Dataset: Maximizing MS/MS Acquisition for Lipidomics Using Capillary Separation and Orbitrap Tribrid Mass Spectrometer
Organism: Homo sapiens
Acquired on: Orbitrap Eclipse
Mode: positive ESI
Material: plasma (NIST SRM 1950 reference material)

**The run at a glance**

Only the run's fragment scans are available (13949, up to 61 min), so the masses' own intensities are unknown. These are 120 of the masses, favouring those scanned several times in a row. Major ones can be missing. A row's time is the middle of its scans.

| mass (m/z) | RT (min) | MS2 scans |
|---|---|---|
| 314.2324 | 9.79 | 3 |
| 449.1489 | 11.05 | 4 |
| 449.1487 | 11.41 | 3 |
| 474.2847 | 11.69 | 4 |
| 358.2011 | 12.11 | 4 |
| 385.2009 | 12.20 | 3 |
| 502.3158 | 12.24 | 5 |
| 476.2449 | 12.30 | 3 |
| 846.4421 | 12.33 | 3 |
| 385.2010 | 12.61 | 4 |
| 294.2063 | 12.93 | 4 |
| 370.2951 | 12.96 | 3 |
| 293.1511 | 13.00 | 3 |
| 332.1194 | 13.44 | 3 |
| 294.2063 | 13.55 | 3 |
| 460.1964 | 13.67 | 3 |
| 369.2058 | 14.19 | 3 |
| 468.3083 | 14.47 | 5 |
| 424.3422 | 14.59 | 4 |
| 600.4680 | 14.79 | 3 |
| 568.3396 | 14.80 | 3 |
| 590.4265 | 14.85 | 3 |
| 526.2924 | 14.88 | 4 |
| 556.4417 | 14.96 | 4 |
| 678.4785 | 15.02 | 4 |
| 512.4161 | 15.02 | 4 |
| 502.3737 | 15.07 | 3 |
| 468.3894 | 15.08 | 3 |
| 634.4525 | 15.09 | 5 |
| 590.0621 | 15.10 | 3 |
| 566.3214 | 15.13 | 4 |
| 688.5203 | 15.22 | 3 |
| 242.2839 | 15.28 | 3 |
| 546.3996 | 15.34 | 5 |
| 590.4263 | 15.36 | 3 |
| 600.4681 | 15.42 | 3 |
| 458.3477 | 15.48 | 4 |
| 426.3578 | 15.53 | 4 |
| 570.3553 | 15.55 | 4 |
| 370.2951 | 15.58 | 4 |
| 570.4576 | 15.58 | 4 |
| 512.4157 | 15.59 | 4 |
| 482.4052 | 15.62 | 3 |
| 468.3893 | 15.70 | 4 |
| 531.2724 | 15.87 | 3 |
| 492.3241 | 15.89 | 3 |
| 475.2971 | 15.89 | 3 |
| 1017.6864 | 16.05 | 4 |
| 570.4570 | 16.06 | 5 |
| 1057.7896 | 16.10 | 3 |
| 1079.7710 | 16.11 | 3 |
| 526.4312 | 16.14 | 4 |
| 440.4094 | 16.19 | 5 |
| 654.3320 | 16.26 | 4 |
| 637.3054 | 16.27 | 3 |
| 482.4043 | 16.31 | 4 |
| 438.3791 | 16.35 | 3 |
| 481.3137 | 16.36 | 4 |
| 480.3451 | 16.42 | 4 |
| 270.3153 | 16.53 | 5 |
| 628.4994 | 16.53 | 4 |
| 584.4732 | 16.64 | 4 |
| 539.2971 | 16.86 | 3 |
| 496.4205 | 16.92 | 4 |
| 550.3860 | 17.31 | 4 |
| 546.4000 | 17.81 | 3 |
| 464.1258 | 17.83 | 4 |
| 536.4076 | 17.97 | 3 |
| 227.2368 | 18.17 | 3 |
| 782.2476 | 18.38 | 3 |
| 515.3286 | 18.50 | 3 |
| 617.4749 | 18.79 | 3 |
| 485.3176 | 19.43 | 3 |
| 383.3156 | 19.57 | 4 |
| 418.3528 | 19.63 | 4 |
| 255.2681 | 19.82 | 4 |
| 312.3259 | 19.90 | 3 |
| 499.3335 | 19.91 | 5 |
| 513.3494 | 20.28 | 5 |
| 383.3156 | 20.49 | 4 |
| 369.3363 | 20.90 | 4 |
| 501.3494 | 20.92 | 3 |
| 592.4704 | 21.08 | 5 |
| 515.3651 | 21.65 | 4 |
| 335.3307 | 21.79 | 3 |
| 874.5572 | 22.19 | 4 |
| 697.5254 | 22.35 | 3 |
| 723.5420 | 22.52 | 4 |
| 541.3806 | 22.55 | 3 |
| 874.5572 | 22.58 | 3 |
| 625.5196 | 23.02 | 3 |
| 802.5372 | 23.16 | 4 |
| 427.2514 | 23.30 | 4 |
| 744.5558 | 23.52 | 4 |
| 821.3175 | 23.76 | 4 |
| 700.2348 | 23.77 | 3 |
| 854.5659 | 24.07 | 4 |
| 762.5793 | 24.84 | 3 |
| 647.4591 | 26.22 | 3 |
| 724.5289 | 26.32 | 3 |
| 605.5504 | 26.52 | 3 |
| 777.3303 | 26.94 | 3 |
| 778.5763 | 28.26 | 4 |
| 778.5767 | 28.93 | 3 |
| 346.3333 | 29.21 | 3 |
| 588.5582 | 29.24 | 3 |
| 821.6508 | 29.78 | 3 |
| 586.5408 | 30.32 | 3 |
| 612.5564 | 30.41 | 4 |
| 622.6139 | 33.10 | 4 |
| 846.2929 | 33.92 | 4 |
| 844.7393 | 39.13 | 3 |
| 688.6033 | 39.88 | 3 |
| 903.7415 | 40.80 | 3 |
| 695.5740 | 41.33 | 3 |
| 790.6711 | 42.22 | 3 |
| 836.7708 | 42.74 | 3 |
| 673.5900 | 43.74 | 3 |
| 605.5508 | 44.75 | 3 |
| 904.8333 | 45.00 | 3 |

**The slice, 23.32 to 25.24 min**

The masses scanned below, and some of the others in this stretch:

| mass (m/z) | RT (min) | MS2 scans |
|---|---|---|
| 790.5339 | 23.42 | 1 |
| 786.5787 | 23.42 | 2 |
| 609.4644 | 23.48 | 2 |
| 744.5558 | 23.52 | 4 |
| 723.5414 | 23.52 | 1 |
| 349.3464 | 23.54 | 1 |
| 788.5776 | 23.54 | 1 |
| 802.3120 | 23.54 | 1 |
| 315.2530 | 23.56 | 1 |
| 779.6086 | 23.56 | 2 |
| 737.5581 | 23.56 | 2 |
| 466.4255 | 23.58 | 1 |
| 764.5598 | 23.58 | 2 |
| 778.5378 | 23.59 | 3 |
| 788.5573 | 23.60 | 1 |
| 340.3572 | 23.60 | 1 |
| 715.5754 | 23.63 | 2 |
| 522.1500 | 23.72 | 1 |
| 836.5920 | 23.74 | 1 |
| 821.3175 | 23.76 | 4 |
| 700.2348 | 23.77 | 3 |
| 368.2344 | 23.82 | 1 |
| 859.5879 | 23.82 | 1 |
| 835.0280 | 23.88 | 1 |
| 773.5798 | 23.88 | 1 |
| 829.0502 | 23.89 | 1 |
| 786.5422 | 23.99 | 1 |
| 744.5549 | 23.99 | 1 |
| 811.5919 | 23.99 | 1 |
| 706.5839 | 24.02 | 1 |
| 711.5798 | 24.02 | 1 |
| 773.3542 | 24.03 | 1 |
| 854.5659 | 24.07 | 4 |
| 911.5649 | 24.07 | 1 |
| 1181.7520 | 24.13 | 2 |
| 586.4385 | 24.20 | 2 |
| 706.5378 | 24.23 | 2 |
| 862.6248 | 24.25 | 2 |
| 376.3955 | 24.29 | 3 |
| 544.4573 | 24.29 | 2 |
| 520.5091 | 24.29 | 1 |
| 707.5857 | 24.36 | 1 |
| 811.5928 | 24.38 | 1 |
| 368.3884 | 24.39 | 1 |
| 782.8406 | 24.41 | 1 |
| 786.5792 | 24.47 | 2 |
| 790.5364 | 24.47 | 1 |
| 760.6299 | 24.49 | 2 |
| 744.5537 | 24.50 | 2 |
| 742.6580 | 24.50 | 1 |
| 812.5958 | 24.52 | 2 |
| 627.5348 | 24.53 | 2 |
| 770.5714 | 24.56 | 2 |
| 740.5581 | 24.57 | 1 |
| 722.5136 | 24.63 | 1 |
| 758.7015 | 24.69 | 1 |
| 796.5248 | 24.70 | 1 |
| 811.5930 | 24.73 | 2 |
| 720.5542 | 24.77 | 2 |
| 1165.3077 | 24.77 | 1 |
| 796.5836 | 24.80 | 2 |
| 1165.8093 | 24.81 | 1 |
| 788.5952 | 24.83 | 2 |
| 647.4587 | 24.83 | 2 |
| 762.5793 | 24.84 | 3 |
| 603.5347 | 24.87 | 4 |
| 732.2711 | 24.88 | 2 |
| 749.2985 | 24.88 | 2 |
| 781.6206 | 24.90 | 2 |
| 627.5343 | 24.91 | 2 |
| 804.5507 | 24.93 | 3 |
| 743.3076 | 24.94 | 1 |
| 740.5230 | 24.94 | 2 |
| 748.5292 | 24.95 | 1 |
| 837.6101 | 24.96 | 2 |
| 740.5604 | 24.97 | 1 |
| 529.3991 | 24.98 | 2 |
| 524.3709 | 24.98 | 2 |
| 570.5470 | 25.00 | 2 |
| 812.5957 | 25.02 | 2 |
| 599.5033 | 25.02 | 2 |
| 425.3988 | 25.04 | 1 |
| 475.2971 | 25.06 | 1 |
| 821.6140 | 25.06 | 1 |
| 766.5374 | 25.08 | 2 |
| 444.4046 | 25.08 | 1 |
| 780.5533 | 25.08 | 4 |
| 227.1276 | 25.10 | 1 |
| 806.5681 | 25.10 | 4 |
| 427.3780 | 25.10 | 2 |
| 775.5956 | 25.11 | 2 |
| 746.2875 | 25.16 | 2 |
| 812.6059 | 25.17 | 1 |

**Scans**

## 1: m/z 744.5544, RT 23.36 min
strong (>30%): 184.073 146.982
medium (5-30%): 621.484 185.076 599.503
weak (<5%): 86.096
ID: C41H79NO8P+; most likely C41H78NO8P as [M+H]+. No structure assigned. Likely class: Glycerophospholipids.
Peak assignments: m/z 184.073 C5H15NO4P+; m/z 599.503 C39H67O4+; m/z 621.484 C34H70O7P+ loss of C7H9NO

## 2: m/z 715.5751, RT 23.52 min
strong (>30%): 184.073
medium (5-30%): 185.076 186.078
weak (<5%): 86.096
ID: Level 3: SM 35:2;O2 | C40H79N2O6P | [M+H]+.
Peak assignments: m/z 184.073 C5H15NO4P+

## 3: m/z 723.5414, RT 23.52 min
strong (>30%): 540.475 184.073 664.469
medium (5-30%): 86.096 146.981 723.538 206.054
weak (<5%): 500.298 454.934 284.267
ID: Lipid SM 34:2;O2 (C39H77N2O6P, [M+Na]+); chains and positions are not fixed.
Peak assignments: m/z 86.096 C5H12N+; m/z 146.981 C2H5NaO4P+; m/z 206.054 C5H14NNaO4P+; m/z 723.538 C39H77N2NaO6P+ precursor

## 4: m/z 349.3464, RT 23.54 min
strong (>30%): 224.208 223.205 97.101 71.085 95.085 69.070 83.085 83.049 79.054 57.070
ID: Low-mass fragments fit 97.101 C7H13+, 95.085 C7H11+, 83.085 C6H11+, 83.049 C5H7O+, 79.054 C6H7+, 71.085 C5H11+, 69.070 C5H9+, 57.070 C4H9+.

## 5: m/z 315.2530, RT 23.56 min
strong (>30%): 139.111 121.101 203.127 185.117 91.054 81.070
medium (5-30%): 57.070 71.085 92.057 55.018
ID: C18H35O4+; most likely C18H34O4 as [M+H]+. No structure assigned.
Peak assignments: m/z 55.018 C3H3O+; m/z 57.070 C4H9+; m/z 71.085 C5H11+; m/z 81.070 C6H9+; m/z 91.054 C7H7+; m/z 121.101 C9H13+; m/z 139.111 C9H15O+ loss of C9H20O3; m/z 185.117 C10H17O3+ loss of C8H18O; m/z 203.127 C10H19O4+ loss of C8H16

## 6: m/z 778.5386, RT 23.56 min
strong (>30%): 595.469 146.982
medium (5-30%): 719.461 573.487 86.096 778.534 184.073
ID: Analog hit: PC 34:1 | [M+Na]+ | delta -4.0313 | -H4. Likely C42H78NO8P, observed as [M+Na]+. Most simply four fewer hydrogens (two more double bonds or rings), position undetermined.
Peak assignments: m/z 86.096 C5H12N+; m/z 146.982 C2H5NaO4P+; m/z 573.487 C37H65O4+; m/z 719.461 C39H69NaO8P+ loss of C3H9N; m/z 778.534 C42H78NNaO8P+ precursor

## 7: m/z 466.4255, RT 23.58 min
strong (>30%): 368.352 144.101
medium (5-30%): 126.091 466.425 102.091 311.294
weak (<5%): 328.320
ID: Tentative composition C29H56NO3+.
Peak assignments: m/z 102.091 C5H12NO+; m/z 126.091 C7H12NO+; m/z 144.101 C7H14NO2+; m/z 311.294 C20H39O2+ loss of C9H17NO; m/z 368.352 C23H46NO2+ loss of C6H10O; m/z 466.425 C29H56NO3+ precursor
Candidates for C29H55NO3 [M+H]+, with the chance of each: CCCCCCCCCCCCCCCCCC(=O)OCCN1C(C)(C)CC(=O)CC1(C)C (in silico) (0.14); not listed (0.86)

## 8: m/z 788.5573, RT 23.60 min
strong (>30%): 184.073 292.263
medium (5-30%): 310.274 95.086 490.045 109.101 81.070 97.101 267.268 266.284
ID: Level 3: PC O-38:8 | C46H78NO7P | [M+H]+.
Peak assignments: m/z 81.070 C6H9+; m/z 95.086 C7H11+; m/z 97.101 C7H13+; m/z 109.101 C8H13+; m/z 184.073 C5H15NO4P+; m/z 266.284 C18H36N+; m/z 267.268 C18H35O+; m/z 292.263 C19H34NO+; m/z 310.274 C19H36NO2+

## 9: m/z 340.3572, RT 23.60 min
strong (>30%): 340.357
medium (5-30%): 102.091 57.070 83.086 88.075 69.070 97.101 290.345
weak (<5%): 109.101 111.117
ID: The ion is C22H46NO+. Likely class: Fatty Acyls.
Peak assignments: m/z 57.070 C4H9+; m/z 69.070 C5H9+; m/z 83.086 C6H11+; m/z 88.075 C4H10NO+; m/z 97.101 C7H13+; m/z 102.091 C5H12NO+; m/z 109.101 C8H13+; m/z 111.117 C8H15+; m/z 340.357 C22H46NO+ precursor
Candidates, with the chance of each: Docosanamide, CCCCCCCCCCCCCCCCCCCCCC(N)=O as [M+H]+ (0.26); docos-13-en-2-one, CCCCCCCCC=CCCCCCCCCCCC(C)=O as [M+NH4]+ (0.08); not listed (0.66)

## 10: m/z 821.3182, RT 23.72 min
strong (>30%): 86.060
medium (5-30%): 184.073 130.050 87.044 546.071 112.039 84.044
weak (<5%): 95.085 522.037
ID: Low-mass fragments fit 130.050 C5H8NO3+, 112.039 C5H6NO2+, 87.044 C4H7O2+, 86.060 C4H8NO+, 84.044 C4H6NO+.

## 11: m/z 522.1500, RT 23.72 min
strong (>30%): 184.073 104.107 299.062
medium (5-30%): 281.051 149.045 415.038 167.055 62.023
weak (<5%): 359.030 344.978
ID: Low-mass fragments fit 149.045 C5H9O5+, 104.107 C5H14NO+. Commonly read as 104.107 (choline), though other structures fit.

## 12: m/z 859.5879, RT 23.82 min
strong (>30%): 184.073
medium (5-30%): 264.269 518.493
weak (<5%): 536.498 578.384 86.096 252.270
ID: Tentative composition C46H85NO11P+. The selected precursor is its M+1 isotope peak.

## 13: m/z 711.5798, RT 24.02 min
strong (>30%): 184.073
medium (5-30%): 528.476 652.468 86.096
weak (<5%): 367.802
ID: Likely the lipid SM 36:2;O2 (C41H81N2O6P, [M+H-H2O]+).
Peak assignments: m/z 86.096 C5H12N+; m/z 184.073 C5H15NO4P+; m/z 528.476 C35H62NO2+

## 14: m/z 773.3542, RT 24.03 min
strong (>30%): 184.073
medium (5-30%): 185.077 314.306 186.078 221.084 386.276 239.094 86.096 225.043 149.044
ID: Low-mass fragments fit 149.044 C5H9O5+, 86.096 C5H12N+.

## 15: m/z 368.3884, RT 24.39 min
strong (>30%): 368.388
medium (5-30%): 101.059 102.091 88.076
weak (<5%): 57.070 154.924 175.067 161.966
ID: Tentative composition C24H50NO+.

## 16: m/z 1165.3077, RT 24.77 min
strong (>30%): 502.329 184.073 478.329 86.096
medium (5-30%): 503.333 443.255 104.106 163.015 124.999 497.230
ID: Low-mass fragments fit 104.106 C5H14NO+, 86.096 C5H12N+. Commonly read as 104.106 (choline), though other structures fit.

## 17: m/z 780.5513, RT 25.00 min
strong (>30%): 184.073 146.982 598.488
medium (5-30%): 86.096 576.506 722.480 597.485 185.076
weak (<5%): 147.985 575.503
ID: Tentative composition C42H80NNaO8P+. This ion alone may not settle the call.
Peak assignments: m/z 86.096 C5H12N+; m/z 146.982 C2H5NaO4P+

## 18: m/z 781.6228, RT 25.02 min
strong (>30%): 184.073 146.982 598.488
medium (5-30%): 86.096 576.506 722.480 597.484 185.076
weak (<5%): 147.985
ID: Lipid SM 40:4;O2 (C45H85N2O6P, [M+H]+); chains and positions are not fixed.

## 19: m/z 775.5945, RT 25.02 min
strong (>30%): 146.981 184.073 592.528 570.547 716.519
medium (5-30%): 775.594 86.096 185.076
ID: Tentative composition C42H84N2O8P+. A better scan would help confirm this.
Peak assignments: m/z 86.096 C5H12N+; m/z 184.073 C5H15NO4P+; m/z 592.528 C37H70NO4+ loss of C5H14NO4P; m/z 716.519 C39H75NO8P+ loss of C3H9N; m/z 775.594 C42H84N2O8P+ precursor

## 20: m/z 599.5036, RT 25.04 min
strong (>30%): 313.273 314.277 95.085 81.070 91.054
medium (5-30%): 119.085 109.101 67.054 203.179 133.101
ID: Tentative composition C39H67O4+. Likely class: Glycerolipids.
Peak assignments: m/z 67.054 C5H7+; m/z 81.070 C6H9+; m/z 91.054 C7H7+; m/z 95.085 C7H11+; m/z 109.101 C8H13+; m/z 119.085 C9H11+; m/z 133.101 C10H13+; m/z 203.179 C15H23+; m/z 313.273 C19H37O3+

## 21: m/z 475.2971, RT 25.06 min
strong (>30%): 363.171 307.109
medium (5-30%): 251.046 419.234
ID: C28H44O4P+; most likely C28H43O4P as [M+H]+. No structure assigned. Likely class: Organic phosphoric acids and derivatives.
Peak assignments: m/z 251.046 C12H12O4P+; m/z 307.109 C16H20O4P+ loss of C12H24; m/z 363.171 C20H28O4P+ loss of C8H16; m/z 419.234 C24H36O4P+ loss of C4H8
Candidates for C28H43O4P [M+H]+, with the chance of each: bis(2,4-ditert-butylphenyl) hydrogen phosphate, CC(C)(C)c1ccc(OP(=O)(O)Oc2ccc(C(C)(C)C)cc2C(C)(C)C)c(C(C)(C)C)c1 (0.36); not listed (0.64)

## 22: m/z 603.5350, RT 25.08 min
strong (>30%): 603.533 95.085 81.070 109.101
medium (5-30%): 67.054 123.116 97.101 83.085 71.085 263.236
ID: C39H71O4+; most likely C39H72O5 as [M+H-H2O]+. No structure assigned.
Peak assignments: m/z 67.054 C5H7+; m/z 71.085 C5H11+; m/z 81.070 C6H9+; m/z 83.085 C6H11+; m/z 95.085 C7H11+; m/z 97.101 C7H13+; m/z 109.101 C8H13+; m/z 123.116 C9H15+; m/z 263.236 C18H31O+; m/z 603.533 C39H71O4+ precursor

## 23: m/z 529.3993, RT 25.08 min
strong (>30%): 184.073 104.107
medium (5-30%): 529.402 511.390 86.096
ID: Low-mass fragments fit 104.107 C5H14NO+, 86.096 C5H12N+. Commonly read as 104.107 (choline), though other structures fit.

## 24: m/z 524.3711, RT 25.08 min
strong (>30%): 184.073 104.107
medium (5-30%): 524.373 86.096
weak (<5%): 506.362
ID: Lipid: LPC 18:0 (C26H54NO7P, [M+H]+).
Peak assignments: m/z 86.096 C5H12N+; m/z 104.107 C5H14NO+; m/z 184.073 C5H15NO4P+; m/z 524.373 C26H55NO7P+ precursor

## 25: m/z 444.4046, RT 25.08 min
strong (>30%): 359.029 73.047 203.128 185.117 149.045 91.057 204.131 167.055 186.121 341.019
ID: C26H54NO4+; most likely C26H50O4 as [M+NH4]+. No structure assigned. Much of the strong signal is not assigned to this ion.

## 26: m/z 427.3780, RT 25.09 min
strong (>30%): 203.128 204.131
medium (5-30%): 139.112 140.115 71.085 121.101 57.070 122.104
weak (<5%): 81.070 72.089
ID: C26H51O4+; most likely C26H50O4 as [M+H]+. No structure assigned. Likely class: Fatty Acyls.
Peak assignments: m/z 57.070 C4H9+; m/z 71.085 C5H11+; m/z 121.101 C9H13+; m/z 139.112 C9H15O+; m/z 203.128 C10H19O4+

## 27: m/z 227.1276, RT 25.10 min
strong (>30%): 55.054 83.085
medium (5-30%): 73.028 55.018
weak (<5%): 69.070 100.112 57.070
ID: The ion is C12H19O4+.
Peak assignments: m/z 55.018 C3H3O+ loss of C9H16O3; m/z 55.054 C4H7+ loss of C8H12O4; m/z 69.070 C5H9+ loss of C7H10O4; m/z 73.028 C3H5O2+ loss of C9H14O2; m/z 83.085 C6H11+ loss of C6H8O4

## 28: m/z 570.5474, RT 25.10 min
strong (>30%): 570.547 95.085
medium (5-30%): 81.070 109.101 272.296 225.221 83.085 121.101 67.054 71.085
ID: Tentative formulas, best first: C35H72NO4+ 0.38. Low-mass fragments fit 121.101 C9H13+, 109.101 C8H13+, 95.085 C7H11+, 83.085 C6H11+, 81.070 C6H9+, 71.085 C5H11+, 67.054 C5H7+.

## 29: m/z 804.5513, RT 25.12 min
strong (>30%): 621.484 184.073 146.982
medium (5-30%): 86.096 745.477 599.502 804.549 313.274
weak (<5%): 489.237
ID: C44H80NNaO8P+; most likely C44H80NO8P as [M+Na]+. No structure assigned. Likely class: Glycerophospholipids.
Peak assignments: m/z 86.096 C5H12N+; m/z 146.982 C2H5NaO4P+; m/z 313.274 C19H37O3+; m/z 489.237 C25H39NaO6P+; m/z 599.502 C39H67O4+; m/z 745.477 C41H71NaO8P+ loss of C3H9N; m/z 804.549 C44H80NNaO8P+ precursor

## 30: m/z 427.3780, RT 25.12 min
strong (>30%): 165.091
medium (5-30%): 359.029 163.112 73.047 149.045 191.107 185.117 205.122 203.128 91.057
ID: C26H51O4+; most likely C26H50O4 as [M+H]+. No structure assigned. Likely class: Fatty Acyls.
Peak assignments: m/z 163.112 C11H15O+; m/z 165.091 C10H13O2+; m/z 185.117 C10H17O3+; m/z 203.128 C10H19O4+
Candidates for C26H50O4 [M+H]+, with the chance of each: Dioctyl sebacate, CCCCCCCCOC(=O)CCCCCCCCC(=O)OCCCCCCCC (0.25); bis (2ethylhexyl) sebacate, CCCCC(CC)COC(=O)CCCCCCCCC(=O)OCC(CC)CCCC (0.22); bis(6-methylheptyl) decanedioate, CC(C)CCCCCOC(=O)CCCCCCCCC(=O)OCCCCCC(C)C (0.04); not listed (0.49)

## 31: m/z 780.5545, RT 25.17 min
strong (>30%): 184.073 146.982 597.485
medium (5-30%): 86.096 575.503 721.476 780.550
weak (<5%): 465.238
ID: Likely the lipid PC 36:5 (C44H78NO8P, [M+H]+).
Peak assignments: m/z 86.096 C5H12N+; m/z 184.073 C5H15NO4P+; m/z 575.503 C37H67O4+; m/z 780.550 C44H79NO8P+ precursor

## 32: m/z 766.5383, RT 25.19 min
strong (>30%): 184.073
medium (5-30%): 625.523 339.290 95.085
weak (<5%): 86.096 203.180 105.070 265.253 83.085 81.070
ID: The ion is C43H77NO8P+. Likely class: Glycerophospholipids.
Peak assignments: m/z 86.096 C5H12N+; m/z 95.085 C7H11+; m/z 184.073 C5H15NO4P+; m/z 339.290 C24H37N+•

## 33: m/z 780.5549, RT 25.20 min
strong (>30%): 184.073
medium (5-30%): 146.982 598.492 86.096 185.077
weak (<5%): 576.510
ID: C44H79NO8P+; most likely C44H78NO8P as [M+H]+. No structure assigned. Likely class: Glycerophospholipids.
Peak assignments: m/z 86.096 C5H12N+; m/z 184.073 C5H15NO4P+; m/z 598.492 C39H66O4+•

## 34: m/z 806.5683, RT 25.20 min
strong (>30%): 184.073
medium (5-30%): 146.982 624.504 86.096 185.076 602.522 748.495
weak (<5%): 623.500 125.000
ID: C46H81NO8P+; most likely C46H80NO8P as [M+H]+. No structure assigned. Likely class: Glycerophospholipids.
Peak assignments: m/z 86.096 C5H12N+; m/z 184.073 C5H15NO4P+

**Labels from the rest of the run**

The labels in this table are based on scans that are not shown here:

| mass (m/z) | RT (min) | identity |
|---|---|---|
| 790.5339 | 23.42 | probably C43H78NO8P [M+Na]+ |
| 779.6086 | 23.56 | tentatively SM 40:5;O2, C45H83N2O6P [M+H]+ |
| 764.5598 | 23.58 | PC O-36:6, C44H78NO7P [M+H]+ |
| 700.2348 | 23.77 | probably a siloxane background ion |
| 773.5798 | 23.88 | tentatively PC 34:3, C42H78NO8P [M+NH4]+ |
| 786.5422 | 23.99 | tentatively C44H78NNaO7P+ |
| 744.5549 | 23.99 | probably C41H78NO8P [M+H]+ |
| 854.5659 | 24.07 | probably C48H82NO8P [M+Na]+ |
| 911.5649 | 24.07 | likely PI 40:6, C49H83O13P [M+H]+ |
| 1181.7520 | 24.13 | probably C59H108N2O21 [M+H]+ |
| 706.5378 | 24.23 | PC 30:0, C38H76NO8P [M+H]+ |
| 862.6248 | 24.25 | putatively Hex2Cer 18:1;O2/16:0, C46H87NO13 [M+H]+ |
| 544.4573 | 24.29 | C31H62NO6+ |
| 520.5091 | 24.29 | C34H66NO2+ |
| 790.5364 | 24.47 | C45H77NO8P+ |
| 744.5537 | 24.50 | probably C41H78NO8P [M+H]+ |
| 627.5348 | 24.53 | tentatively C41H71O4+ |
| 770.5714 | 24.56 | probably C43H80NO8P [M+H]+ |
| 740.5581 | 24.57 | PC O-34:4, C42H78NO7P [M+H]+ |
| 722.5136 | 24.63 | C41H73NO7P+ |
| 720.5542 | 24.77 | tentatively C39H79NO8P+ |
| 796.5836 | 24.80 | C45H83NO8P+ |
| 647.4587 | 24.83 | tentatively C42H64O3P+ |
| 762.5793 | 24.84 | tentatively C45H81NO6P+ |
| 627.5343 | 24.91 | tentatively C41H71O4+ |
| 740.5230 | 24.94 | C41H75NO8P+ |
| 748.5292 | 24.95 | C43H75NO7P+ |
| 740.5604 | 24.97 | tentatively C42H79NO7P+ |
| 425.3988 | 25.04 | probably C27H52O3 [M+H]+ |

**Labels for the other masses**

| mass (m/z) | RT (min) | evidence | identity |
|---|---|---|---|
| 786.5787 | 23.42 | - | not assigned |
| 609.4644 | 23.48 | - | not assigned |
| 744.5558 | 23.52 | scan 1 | probably C41H78NO8P [M+H]+ |
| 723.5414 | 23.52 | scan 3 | SM 34:2;O2, C39H77N2O6P [M+Na]+ |
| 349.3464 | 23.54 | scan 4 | not assigned |
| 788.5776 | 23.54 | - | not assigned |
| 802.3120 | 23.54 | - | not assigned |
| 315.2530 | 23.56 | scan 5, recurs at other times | probably C18H34O4 [M+H]+ (perhaps background, or a peak's tail) |
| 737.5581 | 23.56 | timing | probably [M+Na]+ of the molecule that gives 715.5754 (SM 35:2;O2) |
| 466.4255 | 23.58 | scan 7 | tentatively C29H56NO3+ |
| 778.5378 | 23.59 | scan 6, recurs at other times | probably C42H78NO8P [M+Na]+ (perhaps background, or a peak's tail) |
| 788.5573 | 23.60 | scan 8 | PC O-38:8, C46H78NO7P [M+H]+ |
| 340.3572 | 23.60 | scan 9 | C22H46NO+ |
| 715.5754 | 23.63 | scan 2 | SM 35:2;O2, C40H79N2O6P [M+H]+ |
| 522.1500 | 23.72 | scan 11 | not assigned |
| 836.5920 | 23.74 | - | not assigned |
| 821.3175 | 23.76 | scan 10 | not assigned |
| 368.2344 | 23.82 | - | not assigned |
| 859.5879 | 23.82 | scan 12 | perhaps an isotope peak of C46H85NO11P+ |
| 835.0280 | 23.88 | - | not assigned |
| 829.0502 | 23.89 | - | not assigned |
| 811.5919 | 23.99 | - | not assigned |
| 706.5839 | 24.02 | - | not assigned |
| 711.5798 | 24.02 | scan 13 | likely SM 36:2;O2, C41H81N2O6P [M+H-H2O]+ |
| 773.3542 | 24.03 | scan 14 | not assigned |
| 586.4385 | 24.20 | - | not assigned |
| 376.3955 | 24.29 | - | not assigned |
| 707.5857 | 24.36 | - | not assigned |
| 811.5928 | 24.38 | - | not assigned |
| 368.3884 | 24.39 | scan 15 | tentatively C24H50NO+ |
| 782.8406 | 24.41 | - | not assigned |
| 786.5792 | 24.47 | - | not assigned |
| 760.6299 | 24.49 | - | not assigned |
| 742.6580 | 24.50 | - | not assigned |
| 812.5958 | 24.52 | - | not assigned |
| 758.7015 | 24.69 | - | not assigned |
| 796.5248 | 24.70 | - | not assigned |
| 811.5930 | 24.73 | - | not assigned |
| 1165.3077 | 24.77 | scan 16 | not assigned |
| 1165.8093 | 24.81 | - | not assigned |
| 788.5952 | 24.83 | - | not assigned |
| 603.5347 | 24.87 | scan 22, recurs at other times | probably C39H72O5 [M+H-H2O]+ (perhaps background, or a peak's tail) |
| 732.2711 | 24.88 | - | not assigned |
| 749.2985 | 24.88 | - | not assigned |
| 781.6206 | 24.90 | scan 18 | likely SM 40:4;O2, C45H85N2O6P [M+H]+ |
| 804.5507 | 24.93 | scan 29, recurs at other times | probably C44H80NO8P [M+Na]+ (perhaps background, or a peak's tail) |
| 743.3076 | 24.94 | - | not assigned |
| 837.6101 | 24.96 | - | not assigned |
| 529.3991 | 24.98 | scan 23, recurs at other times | not assigned (perhaps background, or a peak's tail) |
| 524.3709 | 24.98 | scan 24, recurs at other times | LPC 18:0, C26H54NO7P [M+H]+ (perhaps background, or a peak's tail) |
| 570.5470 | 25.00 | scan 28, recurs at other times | not assigned (perhaps background, or a peak's tail) |
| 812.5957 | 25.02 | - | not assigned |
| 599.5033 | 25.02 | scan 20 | tentatively C39H67O4+ |
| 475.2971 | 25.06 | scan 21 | probably C28H43O4P [M+H]+ |
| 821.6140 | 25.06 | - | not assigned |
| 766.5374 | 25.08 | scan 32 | C43H77NO8P+ |
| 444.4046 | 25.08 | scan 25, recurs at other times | probably C26H50O4 [M+NH4]+ (the spectrum may be mixed) (perhaps background, or a peak's tail) |
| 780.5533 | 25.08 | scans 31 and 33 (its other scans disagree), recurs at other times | likely PC 36:5, C44H78NO8P [M+H]+ (perhaps background, or a peak's tail) |
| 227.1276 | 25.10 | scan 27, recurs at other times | C12H19O4+ (perhaps background, or a peak's tail) |
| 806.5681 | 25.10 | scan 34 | probably C46H80NO8P [M+H]+ |
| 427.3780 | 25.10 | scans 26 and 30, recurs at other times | probably C26H50O4 [M+H]+ (perhaps background, or a peak's tail) |
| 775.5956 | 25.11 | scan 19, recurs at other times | tentatively C42H84N2O8P+ (perhaps background, or a peak's tail) |
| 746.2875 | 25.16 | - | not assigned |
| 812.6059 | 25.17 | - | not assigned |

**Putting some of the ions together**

- At 23.63 min, 2 masses probably come from one molecule, SM 35:2;O2 (C40H79N2O6P): 715.5754 [M+H]+ and 737.5581 [M+Na]+.